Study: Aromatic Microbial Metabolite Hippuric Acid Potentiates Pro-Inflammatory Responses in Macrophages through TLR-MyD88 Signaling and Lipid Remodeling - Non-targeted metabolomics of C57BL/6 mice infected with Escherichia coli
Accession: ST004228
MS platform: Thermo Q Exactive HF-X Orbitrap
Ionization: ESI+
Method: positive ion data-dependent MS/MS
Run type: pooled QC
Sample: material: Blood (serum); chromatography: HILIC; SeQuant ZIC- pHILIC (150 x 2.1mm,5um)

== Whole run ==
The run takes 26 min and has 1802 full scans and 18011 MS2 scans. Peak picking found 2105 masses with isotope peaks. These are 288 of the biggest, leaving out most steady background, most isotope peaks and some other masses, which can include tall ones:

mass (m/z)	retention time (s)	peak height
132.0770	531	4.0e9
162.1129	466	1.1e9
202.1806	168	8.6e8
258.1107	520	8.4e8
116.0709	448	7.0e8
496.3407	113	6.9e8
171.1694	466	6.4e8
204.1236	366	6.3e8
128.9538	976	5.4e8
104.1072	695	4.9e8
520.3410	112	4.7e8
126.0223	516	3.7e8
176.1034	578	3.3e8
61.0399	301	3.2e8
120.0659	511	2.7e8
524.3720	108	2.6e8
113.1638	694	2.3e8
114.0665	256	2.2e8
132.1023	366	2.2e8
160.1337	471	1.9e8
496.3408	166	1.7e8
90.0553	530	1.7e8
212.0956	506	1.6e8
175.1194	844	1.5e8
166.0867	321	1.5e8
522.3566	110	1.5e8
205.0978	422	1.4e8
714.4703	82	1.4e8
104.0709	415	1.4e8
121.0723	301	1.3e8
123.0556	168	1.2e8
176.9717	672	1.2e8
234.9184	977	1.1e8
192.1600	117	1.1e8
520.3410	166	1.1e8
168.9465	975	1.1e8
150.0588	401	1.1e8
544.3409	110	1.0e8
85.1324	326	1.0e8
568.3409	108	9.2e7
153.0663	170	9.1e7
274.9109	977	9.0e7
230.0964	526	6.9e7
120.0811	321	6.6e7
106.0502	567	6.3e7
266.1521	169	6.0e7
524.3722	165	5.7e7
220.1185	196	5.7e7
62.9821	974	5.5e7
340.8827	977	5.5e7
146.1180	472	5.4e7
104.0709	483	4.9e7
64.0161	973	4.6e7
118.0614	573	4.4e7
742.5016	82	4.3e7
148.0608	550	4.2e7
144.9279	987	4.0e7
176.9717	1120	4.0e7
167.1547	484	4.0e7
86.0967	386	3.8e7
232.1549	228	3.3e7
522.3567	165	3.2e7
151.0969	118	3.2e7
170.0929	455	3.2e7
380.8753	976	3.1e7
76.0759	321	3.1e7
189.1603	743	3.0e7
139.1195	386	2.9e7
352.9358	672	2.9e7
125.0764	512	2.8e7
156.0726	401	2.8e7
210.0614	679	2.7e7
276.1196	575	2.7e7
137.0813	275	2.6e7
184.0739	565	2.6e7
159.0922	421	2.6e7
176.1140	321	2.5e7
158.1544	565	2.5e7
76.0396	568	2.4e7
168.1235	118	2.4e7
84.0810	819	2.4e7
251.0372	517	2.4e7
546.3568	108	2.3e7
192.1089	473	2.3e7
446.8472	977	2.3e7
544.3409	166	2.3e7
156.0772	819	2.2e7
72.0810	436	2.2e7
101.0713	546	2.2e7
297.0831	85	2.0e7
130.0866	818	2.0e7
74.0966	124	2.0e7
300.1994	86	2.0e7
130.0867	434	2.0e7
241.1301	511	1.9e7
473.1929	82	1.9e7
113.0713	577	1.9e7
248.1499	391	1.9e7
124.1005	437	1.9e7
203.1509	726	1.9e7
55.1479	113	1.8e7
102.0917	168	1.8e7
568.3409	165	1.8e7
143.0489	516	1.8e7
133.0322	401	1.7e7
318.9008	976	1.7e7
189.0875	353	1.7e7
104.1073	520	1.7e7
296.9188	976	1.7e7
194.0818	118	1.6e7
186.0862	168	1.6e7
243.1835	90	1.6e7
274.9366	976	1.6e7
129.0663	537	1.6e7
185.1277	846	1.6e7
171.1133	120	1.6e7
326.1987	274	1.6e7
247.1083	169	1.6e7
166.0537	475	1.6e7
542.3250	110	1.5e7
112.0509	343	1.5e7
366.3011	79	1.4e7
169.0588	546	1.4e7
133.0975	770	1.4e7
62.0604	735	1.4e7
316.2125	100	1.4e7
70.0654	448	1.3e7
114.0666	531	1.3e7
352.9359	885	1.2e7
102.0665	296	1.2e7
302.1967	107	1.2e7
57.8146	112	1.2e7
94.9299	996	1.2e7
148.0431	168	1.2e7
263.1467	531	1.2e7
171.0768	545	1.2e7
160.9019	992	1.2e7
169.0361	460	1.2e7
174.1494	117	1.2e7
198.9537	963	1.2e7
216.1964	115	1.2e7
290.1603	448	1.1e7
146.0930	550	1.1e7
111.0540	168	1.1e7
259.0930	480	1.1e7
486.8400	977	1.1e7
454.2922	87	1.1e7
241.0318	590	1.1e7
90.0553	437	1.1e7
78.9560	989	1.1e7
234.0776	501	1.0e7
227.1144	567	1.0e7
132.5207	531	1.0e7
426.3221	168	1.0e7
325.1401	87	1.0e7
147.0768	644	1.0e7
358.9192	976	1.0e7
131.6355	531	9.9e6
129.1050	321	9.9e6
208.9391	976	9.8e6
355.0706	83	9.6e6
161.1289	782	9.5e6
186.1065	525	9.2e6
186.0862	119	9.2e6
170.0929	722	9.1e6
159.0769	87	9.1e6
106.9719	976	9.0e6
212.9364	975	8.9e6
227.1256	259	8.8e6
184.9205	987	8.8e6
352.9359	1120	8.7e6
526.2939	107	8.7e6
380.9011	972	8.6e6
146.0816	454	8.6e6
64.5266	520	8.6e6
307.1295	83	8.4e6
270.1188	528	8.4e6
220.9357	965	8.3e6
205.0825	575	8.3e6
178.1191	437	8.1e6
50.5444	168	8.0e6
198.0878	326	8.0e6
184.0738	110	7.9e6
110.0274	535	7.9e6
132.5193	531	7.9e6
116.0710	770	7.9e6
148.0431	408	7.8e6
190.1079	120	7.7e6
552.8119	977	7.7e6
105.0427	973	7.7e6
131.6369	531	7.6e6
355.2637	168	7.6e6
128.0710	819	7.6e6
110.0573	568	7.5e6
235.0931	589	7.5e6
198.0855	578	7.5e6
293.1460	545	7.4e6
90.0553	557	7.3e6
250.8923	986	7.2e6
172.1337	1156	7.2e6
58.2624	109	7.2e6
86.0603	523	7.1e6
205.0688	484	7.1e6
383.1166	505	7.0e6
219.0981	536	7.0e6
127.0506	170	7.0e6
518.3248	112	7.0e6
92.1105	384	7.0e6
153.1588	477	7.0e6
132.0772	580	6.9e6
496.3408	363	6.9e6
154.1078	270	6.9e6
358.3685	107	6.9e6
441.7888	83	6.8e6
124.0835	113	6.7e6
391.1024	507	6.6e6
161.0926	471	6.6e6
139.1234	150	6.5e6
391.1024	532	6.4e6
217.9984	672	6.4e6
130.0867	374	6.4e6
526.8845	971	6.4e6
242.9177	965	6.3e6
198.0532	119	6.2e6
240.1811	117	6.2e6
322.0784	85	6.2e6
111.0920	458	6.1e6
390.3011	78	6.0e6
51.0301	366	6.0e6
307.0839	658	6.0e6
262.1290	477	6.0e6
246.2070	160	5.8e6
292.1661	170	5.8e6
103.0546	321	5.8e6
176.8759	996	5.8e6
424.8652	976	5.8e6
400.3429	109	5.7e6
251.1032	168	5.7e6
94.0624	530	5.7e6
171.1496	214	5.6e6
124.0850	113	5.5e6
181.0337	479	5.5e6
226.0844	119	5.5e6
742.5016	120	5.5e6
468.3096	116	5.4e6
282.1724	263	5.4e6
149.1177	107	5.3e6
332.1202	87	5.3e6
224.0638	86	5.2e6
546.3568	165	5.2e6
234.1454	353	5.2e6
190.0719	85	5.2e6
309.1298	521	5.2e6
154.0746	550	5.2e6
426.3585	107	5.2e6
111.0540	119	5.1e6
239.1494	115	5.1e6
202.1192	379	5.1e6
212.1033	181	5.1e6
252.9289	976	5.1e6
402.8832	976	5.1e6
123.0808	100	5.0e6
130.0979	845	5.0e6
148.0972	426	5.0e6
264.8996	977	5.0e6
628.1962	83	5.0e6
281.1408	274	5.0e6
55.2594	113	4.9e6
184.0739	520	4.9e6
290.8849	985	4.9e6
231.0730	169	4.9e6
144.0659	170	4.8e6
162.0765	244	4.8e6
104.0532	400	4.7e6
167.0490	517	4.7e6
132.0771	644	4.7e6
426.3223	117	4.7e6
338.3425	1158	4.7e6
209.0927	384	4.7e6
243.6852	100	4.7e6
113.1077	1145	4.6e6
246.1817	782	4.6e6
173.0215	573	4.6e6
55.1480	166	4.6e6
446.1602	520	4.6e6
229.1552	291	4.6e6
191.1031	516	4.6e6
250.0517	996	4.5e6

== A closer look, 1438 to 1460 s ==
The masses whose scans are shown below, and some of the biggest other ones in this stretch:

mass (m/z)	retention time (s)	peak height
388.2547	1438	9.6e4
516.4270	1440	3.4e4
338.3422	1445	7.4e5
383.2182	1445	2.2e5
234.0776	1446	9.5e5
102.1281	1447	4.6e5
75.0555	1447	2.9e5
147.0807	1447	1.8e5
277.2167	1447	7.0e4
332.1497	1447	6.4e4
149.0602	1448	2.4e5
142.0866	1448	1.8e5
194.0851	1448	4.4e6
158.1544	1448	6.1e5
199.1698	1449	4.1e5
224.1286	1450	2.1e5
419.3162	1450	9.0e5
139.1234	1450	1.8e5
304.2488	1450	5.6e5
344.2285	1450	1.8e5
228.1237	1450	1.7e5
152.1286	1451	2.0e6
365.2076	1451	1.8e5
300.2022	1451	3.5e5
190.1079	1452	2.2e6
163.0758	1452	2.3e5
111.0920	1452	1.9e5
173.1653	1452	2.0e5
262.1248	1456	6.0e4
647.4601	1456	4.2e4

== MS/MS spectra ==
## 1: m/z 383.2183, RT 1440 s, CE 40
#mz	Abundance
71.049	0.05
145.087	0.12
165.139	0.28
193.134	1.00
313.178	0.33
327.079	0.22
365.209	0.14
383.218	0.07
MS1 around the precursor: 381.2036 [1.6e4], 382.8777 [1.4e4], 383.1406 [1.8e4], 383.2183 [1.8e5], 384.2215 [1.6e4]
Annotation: Best formula C19H30N2O6 as [M+H]+; not identified further.
Peak formulas, by exact mass:
- 71.049 C4H7O+
- 145.087 C7H13O3+
- 165.139 C10H17N2+
- 193.134 C11H17N2O+ (loss of C8H14O5)
- 313.178 C15H25N2O5+ (loss of C4H6O)
- 365.209 C19H29N2O5+ (loss of H2O)
- 383.218 C19H31N2O6+ precursor

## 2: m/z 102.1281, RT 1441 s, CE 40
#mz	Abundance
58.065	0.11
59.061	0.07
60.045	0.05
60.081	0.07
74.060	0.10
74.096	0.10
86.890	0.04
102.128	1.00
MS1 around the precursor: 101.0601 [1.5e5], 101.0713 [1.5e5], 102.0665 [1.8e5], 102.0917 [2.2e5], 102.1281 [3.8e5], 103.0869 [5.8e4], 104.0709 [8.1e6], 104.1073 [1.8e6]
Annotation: Composition C6H16N+; not identified further. Class: Organonitrogen compounds.
Peak formulas, by exact mass:
- 58.065 C3H8N+ (loss of C3H8)
- 60.081 C3H10N+ (loss of C3H6)
- 74.096 C4H12N+ (loss of C2H4)
- 102.128 C6H16N+ precursor

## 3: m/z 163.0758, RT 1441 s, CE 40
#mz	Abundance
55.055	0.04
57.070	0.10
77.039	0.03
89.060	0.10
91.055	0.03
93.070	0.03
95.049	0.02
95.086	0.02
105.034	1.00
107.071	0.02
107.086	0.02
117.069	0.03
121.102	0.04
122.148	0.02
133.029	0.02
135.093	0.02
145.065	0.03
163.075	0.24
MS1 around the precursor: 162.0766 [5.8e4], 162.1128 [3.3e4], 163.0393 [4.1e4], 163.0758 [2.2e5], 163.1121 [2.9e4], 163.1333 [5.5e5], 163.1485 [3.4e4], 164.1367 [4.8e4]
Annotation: Composition C10H11O2+; not identified further.
Candidates for C10H10O2 [M+H]+, with the chance of each:
- Benzoylacetone, CC(=O)CC(=O)c1ccccc1: 0.48
- Allyl benzoate, C=CCOC(=O)c1ccccc1: 0.10
- not listed: 0.42
Peak formulas, by exact mass:
- 55.055 C4H7+ (loss of C6H4O2)
- 105.034 C7H5O+ (loss of C3H6O)
- 163.075 C10H11O2+ precursor

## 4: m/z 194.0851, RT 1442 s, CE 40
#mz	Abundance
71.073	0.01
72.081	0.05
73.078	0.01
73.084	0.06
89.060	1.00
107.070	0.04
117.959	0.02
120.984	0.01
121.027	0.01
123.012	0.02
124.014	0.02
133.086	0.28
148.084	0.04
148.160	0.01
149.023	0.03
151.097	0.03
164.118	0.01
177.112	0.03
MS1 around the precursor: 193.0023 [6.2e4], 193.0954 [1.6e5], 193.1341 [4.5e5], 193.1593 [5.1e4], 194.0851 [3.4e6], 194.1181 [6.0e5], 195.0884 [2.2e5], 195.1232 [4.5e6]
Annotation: Composition C7H16NO3S+; not identified further.
Peak formulas, by exact mass:
- 72.081 C4H10N+ (loss of C3H6O3S)
- 89.060 C4H9O2+ (loss of C3H7NOS)
- 107.070 C4H11O3+ (loss of C3H5NS)
- 133.086 C6H13O3+ (loss of CH3NS)

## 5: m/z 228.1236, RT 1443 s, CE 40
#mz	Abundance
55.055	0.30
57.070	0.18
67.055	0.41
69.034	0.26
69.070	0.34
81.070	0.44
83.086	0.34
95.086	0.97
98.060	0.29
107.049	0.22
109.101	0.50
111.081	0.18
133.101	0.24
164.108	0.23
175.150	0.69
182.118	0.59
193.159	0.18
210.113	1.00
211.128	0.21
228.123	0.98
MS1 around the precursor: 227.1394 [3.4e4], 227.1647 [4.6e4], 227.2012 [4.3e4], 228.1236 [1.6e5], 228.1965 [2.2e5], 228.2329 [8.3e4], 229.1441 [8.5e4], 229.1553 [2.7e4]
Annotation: Composition C11H18NO4+; not identified further.
Peak formulas, by exact mass:
- 55.055 C4H7+ (loss of C7H11NO4)
- 57.070 C4H9+ (loss of C7H9NO4)
- 67.055 C5H7+ (loss of C6H11NO4)
- 69.034 C4H5O+ (loss of C7H13NO3)
- 69.070 C5H9+ (loss of C6H9NO4)
- 81.070 C6H9+ (loss of C5H9NO4)
- 83.086 C6H11+ (loss of C5H7NO4)
- 95.086 C7H11+ (loss of C4H7NO4)
- 98.060 C5H8NO+ (loss of C6H10O3)
- 107.049 C7H7O+ (loss of C4H11NO3)
- 109.101 C8H13+ (loss of C3H5NO4)
- 111.081 C7H11O+ (loss of C4H7NO3)
- 133.101 C10H13+ (loss of CH5NO4)
- 164.108 C10H14NO+ (loss of CH2O2 + H2O)
- 182.118 C10H16NO2+ (loss of CH2O2)
- 210.113 C11H16NO3+ (loss of H2O)
- 228.123 C11H18NO4+ precursor

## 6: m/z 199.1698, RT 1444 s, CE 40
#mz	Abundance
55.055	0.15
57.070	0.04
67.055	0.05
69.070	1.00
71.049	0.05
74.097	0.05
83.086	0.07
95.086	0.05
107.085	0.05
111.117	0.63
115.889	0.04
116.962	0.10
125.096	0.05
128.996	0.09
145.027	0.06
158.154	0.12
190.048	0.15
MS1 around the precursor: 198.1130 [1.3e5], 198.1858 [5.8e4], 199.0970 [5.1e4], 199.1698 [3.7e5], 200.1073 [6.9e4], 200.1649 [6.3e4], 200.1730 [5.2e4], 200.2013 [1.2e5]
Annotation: C12H23O2+; most likely C12H22O2 as [M+H]+. No structure assigned.
Peak formulas, by exact mass:
- 55.055 C4H7+ (loss of C8H16O2)
- 67.055 C5H7+ (loss of C7H16O2)
- 69.070 C5H9+ (loss of C7H14O2)
- 71.049 C4H7O+ (loss of C8H16O)
- 83.086 C6H11+ (loss of C6H12O2)
- 95.086 C7H11+ (loss of C5H12O2)
- 107.085 C8H11+
- 111.117 C8H15+ (loss of C4H8O2)
- 125.096 C8H13O+ (loss of C4H10O)

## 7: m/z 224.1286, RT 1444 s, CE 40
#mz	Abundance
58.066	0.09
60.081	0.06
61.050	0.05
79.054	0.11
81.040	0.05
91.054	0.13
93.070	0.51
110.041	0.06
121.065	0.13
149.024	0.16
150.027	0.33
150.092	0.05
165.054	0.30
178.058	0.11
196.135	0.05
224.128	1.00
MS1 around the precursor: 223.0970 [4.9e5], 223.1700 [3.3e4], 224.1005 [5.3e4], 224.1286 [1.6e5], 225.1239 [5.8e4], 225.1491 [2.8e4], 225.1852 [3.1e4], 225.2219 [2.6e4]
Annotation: Composition C12H18NO3+; not identified further.
Candidates for C12H18NO3 [M]+, with the chance of each:
- tyrosine betaine, C[N+](C)(C)C(Cc1ccc(O)cc1)C(=O)O: 0.10
- C[N+](C)(C)CC(OC(=O)O)c1ccccc1 (in silico): 0.05
- not listed: 0.85
Peak formulas, by exact mass:
- 58.066 C3H8N+ (loss of C9H10O3)
- 60.081 C3H10N+ (loss of C9H8O3)
- 79.054 C6H7+ (loss of C6H11NO3)
- 91.054 C7H7+ (loss of C5H11NO3)
- 93.070 C7H9+ (loss of C5H9NO3)
- 121.065 C8H9O+ (loss of C4H9NO2)
- 150.092 C9H12NO+ (loss of C3H6O2)
- 165.054 C9H9O3+ (loss of C3H9N)
- 196.135 C11H18NO2+ (loss of CO)
- 224.128 C12H18NO3+ precursor

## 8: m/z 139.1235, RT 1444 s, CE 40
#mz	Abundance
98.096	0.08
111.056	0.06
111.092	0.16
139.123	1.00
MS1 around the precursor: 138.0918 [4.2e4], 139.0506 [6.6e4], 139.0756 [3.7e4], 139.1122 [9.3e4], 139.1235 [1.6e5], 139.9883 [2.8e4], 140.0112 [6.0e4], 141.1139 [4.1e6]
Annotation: Composition C8H15N2+; not identified further.
Peak formulas, by exact mass:
- 98.096 C6H12N+ (loss of C2H3N)
- 111.092 C6H11N2+ (loss of C2H4)
- 139.123 C8H15N2+ precursor

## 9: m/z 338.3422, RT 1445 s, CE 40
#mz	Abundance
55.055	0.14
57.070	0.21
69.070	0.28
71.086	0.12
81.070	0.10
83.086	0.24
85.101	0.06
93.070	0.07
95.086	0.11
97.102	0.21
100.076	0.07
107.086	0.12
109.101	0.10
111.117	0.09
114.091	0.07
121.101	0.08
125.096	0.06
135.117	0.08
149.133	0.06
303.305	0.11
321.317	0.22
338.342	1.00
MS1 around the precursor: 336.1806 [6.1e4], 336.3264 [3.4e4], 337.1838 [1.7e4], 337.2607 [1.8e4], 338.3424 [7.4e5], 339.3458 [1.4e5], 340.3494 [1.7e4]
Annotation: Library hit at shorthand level: FA 22:1 amide | C22H43NO | [M+H]+. Double-bond position and branching are not determined. Belongs to fatty acid amide.
Peak formulas, by exact mass:
- 55.055 C4H7+
- 57.070 C4H9+
- 69.070 C5H9+
- 71.086 C5H11+
- 81.070 C6H9+
- 83.086 C6H11+
- 85.101 C6H13+
- 93.070 C7H9+
- 95.086 C7H11+
- 97.102 C7H13+
- 100.076 C5H10NO+
- 107.086 C8H11+
- 109.101 C8H13+
- 111.117 C8H15+
- 114.091 C6H12NO+
- 121.101 C9H13+
- 125.096 C8H13O+
- 135.117 C10H15+
- 149.133 C11H17+
- 303.305 C22H39+ (loss of H2O + NH3)
- 321.317 C22H41O+ (loss of NH3)
- 338.342 C22H44NO+ precursor

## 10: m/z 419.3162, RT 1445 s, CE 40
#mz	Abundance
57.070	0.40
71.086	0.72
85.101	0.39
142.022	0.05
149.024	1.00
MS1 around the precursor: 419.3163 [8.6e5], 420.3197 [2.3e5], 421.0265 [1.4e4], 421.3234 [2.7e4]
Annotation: Composition C26H43O4+; not identified further. Class: Benzene and substituted derivatives.
Peak formulas, by exact mass:
- 57.070 C4H9+
- 71.086 C5H11+
- 85.101 C6H13+
- 149.024 C8H5O3+

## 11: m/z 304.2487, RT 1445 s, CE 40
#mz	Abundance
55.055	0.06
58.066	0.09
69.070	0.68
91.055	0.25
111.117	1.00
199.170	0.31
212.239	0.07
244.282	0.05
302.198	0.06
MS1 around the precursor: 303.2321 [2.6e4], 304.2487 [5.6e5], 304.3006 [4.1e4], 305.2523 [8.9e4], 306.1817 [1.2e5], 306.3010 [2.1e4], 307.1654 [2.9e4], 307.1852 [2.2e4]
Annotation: Composition C16H34NO4+; not identified further. Class: Carboxylic acids and derivatives.
Peak formulas, by exact mass:
- 55.055 C4H7+
- 69.070 C5H9+
- 91.055 C7H7+
- 111.117 C8H15+ (loss of C8H19NO4)
- 199.170 C12H23O2+ (loss of C4H11NO2)
- 212.239 C14H30N+ (loss of C2H4O4)

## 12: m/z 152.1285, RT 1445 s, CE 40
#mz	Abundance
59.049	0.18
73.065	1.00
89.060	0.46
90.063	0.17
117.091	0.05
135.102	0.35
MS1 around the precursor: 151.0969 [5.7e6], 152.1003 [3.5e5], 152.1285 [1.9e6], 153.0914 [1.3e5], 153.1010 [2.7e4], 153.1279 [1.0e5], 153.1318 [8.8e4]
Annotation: C6H18NO3+; most likely C6H14O3 as [M+NH4]+. No structure assigned. Class: Organooxygen compounds.
Candidates for C6H14O3 [M+NH4]+, with the chance of each:
- 2-(2-Ethoxyethoxy)ethanol, CCOCCOCCO: 0.60
- not listed: 0.40
Peak formulas, by exact mass:
- 59.049 C3H7O+
- 73.065 C4H9O+
- 89.060 C4H9O2+
- 117.091 C6H13O2+ (loss of H2O + NH3)
- 135.102 C6H15O3+ (loss of NH3)

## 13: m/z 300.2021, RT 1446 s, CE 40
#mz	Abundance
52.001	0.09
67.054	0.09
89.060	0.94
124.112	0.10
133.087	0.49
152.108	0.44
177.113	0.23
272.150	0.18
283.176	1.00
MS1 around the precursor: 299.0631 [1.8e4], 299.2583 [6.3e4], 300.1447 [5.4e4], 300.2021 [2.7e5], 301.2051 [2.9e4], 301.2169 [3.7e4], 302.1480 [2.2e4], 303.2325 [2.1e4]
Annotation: Composition C12H30NO7+; not identified further. Class: Organooxygen compounds.
Peak formulas, by exact mass:
- 67.054 C5H7+
- 89.060 C4H9O2+
- 133.087 C6H13O3+
- 152.108 C9H14NO+
- 283.176 C12H27O7+ (loss of NH3)

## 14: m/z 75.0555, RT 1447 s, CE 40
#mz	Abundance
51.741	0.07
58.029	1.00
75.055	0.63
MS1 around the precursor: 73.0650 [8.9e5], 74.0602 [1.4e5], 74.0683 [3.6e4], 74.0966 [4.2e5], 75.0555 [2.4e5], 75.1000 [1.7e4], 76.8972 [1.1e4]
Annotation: C2H7N2O+; most likely C2H6N2O as [M+H]+. No structure assigned. This scan alone may not settle the call.
Candidates for C2H6N2O [M+H]+, with the chance of each:
- Acethydrazide, CC(=O)NN: 0.13
- Methylurea, CNC(N)=O: 0.05
- Glycinamide, NCC(N)=O: 0.05
- not listed: 0.77
Peak formulas, by exact mass:
- 58.029 C2H4NO+ (loss of NH3)
- 75.055 C2H7N2O+ precursor

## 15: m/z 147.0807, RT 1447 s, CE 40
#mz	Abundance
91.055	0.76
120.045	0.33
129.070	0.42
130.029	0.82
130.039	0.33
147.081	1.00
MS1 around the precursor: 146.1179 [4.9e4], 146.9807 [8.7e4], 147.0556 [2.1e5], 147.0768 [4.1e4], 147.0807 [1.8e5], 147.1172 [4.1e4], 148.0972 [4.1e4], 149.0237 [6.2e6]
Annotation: C10H11O+; most likely C10H10O as [M+H]+. No structure assigned. The spectrum may be mixed.

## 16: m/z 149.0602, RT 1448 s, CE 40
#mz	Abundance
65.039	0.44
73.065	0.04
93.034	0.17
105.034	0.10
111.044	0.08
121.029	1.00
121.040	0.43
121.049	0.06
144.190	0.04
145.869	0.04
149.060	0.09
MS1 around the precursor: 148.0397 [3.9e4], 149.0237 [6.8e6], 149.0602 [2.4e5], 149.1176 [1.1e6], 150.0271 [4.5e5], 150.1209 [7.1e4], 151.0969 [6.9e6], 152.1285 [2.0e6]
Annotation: Composition C9H9O2+; not identified further.
Candidates for C9H10O3 [M+H-H2O]+, with the chance of each:
- Ethyl salicylate, CCOC(=O)c1ccccc1O: 0.11
- 2-Ethoxybenzoic acid, CCOc1ccccc1C(=O)O: 0.03
- not listed: 0.86
Peak formulas, by exact mass:
- 65.039 C5H5+ (loss of C4H4O2)
- 93.034 C6H5O+ (loss of C3H4O)
- 105.034 C7H5O+ (loss of C2H4O)
- 111.044 C6H7O2+ (loss of C3H2)
- 121.029 C7H5O2+ (loss of C2H4)
- 149.060 C9H9O2+ precursor

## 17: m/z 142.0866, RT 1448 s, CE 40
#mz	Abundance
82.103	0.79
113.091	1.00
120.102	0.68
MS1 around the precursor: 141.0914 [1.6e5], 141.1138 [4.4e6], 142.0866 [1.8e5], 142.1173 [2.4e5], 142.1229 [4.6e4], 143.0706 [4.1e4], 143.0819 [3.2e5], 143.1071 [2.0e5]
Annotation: Composition C7H12NO2+; not identified further. Some main peaks are unassigned, so the spectrum may be mixed. The spectrum may be mixed.

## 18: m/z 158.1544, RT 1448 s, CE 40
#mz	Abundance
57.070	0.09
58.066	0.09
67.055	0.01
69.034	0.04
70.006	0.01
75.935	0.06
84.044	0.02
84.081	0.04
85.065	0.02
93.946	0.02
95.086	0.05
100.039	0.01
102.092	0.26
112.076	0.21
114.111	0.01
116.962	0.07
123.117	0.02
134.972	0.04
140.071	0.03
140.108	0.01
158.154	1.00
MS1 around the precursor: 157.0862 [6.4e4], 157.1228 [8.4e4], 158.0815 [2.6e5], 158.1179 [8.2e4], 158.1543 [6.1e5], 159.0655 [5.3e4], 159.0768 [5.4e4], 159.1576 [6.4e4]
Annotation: Composition C9H20NO+; not identified further.
Peak formulas, by exact mass:
- 57.070 C4H9+ (loss of C5H11NO)
- 58.066 C3H8N+ (loss of C6H12O)
- 67.055 C5H7+
- 69.034 C4H5O+
- 84.081 C5H10N+ (loss of C4H10O)
- 85.065 C5H9O+ (loss of C4H11N)
- 95.086 C7H11+
- 102.092 C5H12NO+ (loss of C4H8)
- 123.117 C9H15+ (loss of H2O + NH3)
- 158.154 C9H20NO+ precursor

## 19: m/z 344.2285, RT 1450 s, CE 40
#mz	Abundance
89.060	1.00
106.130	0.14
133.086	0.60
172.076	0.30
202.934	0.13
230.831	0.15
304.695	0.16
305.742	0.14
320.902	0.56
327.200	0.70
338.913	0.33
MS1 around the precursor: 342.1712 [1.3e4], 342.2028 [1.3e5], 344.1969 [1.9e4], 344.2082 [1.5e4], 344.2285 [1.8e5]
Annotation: [M+NH4]+ of C14H30O8; best candidate, uncertain: heptaethylene glycol, OCCOCCOCCOCCOCCOCCOCCO.

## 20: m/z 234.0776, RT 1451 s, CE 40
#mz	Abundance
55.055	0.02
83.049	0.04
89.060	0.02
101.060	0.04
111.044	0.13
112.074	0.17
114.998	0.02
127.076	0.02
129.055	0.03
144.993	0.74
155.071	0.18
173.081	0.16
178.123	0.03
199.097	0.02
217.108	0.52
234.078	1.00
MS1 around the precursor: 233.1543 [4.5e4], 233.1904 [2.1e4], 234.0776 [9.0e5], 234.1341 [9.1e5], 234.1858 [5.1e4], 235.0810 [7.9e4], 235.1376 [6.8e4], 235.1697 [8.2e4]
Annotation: C7H17NNaO4S+; most likely C7H17NO4S as [M+Na]+. No structure assigned. Class: Organic sulfonic acids and derivatives. The spectrum may be mixed.
Candidates for C7H17NO4S [M+Na]+, with the chance of each:
- C[N+](C)(CCO)CCCS(=O)(=O)[O-]: 0.35
- not listed: 0.65
Peak formulas, by exact mass:
- 83.049 C5H7O+
- 101.060 C5H9O2+
- 111.044 C6H7O2+
- 112.074 C4H11NNaO+ (loss of C3H6O3S)
- 129.055 C6H9O3+
- 144.993 C3H6NaO3S+ (loss of C4H11NO)
- 234.078 C7H17NNaO4S+ precursor

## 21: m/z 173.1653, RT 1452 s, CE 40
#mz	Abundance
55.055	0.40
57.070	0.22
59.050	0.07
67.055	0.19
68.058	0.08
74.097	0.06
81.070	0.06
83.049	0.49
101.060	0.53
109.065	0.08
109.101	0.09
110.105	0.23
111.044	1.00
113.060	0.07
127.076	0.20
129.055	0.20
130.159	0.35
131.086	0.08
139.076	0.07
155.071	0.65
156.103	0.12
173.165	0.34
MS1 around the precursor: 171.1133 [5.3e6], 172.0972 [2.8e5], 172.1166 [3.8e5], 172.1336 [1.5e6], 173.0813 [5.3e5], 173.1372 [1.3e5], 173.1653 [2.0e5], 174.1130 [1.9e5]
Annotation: C9H21N2O+; most likely C9H20N2O as [M+H]+. No structure assigned. The spectrum may be mixed.

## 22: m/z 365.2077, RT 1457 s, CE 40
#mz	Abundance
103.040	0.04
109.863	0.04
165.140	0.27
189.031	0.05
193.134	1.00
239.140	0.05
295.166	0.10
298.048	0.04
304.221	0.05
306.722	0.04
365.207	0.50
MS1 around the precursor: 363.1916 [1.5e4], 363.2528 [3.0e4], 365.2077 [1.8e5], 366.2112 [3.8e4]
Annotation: Formula candidates: C19H29N2O5+ 0.66. Top candidate: [M+H]+ of C19H28N2O5. If C19H29N2O5+: fragments: 295.166 C15H23N2O4+, 239.140 C12H19N2O3+, 193.134 C11H17N2O+, 189.031 C9H5N2O3+, 165.140 C10H17N2+.

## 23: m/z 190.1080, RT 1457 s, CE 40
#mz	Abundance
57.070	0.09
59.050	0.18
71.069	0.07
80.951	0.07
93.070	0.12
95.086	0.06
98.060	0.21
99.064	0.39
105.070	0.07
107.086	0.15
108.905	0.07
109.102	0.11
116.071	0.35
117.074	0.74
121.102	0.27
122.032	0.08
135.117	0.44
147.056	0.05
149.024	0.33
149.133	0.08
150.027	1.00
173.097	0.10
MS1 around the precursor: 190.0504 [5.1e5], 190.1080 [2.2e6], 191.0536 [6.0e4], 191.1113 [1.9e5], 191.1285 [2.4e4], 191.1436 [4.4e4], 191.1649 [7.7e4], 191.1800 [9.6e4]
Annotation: Ion formula probably C8H16NO4+. Some main peaks are unassigned, so the spectrum may be mixed.

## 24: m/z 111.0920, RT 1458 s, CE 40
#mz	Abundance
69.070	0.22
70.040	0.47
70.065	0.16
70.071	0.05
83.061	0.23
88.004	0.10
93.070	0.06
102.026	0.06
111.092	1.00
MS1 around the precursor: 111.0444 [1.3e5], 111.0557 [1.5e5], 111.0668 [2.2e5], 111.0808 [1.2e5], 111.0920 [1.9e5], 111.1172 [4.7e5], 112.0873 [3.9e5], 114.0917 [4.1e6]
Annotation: Composition C6H11N2+; not identified further. The spectrum may be mixed.

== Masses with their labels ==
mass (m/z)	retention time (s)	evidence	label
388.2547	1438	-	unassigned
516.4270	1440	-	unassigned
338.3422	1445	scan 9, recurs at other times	putatively FA 22:1 amide, C22H43NO [M+H]+, usually a lab contaminant (perhaps background, or a peak's tail)
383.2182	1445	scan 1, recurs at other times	probably C19H30N2O6 [M+H]+ (perhaps background, or a peak's tail)
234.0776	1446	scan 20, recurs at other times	probably C7H17NO4S [M+Na]+ (the spectrum may be mixed) (perhaps background, or a peak's tail)
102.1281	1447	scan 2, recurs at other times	C6H16N+ (perhaps background, or a peak's tail)
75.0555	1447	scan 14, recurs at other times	probably C2H6N2O [M+H]+ (perhaps background, or a peak's tail)
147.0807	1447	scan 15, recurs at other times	probably C10H10O [M+H]+ (the spectrum may be mixed) (perhaps background, or a peak's tail)
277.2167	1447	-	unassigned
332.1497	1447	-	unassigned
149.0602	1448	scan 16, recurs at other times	C9H9O2+ (perhaps background, or a peak's tail)
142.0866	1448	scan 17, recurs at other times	probably C7H12NO2+ (the spectrum may be mixed) (perhaps background, or a peak's tail)
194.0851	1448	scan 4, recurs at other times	C7H16NO3S+ (perhaps background, or a peak's tail)
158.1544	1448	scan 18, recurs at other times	C9H20NO+ (perhaps background, or a peak's tail)
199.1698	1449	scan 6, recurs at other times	probably C12H22O2 [M+H]+ (perhaps background, or a peak's tail)
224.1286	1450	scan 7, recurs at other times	C12H18NO3+ (perhaps background, or a peak's tail)
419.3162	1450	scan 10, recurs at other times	C26H43O4+ (perhaps background, or a peak's tail)
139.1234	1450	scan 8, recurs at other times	C8H15N2+ (perhaps background, or a peak's tail)
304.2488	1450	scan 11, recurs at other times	C16H34NO4+ (perhaps background, or a peak's tail)
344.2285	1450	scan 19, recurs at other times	tentatively heptaethylene glycol, C14H30O8 [M+NH4]+, usually a lab contaminant (perhaps background, or a peak's tail)
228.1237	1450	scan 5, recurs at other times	C11H18NO4+ (perhaps background, or a peak's tail)
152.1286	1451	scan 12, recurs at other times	probably C6H14O3 [M+NH4]+ (perhaps background, or a peak's tail)
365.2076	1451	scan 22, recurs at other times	unassigned (perhaps background, or a peak's tail)
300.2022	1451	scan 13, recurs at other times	C12H30NO7+ (perhaps background, or a peak's tail)
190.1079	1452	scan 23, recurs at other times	tentatively C8H16NO4+ (the spectrum may be mixed) (perhaps background, or a peak's tail)
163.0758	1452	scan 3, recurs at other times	C10H11O2+ (perhaps background, or a peak's tail)
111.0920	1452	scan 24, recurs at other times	probably C6H11N2+ (the spectrum may be mixed) (perhaps background, or a peak's tail)
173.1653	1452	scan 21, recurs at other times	probably C9H20N2O [M+H]+ (the spectrum may be mixed) (perhaps background, or a peak's tail)
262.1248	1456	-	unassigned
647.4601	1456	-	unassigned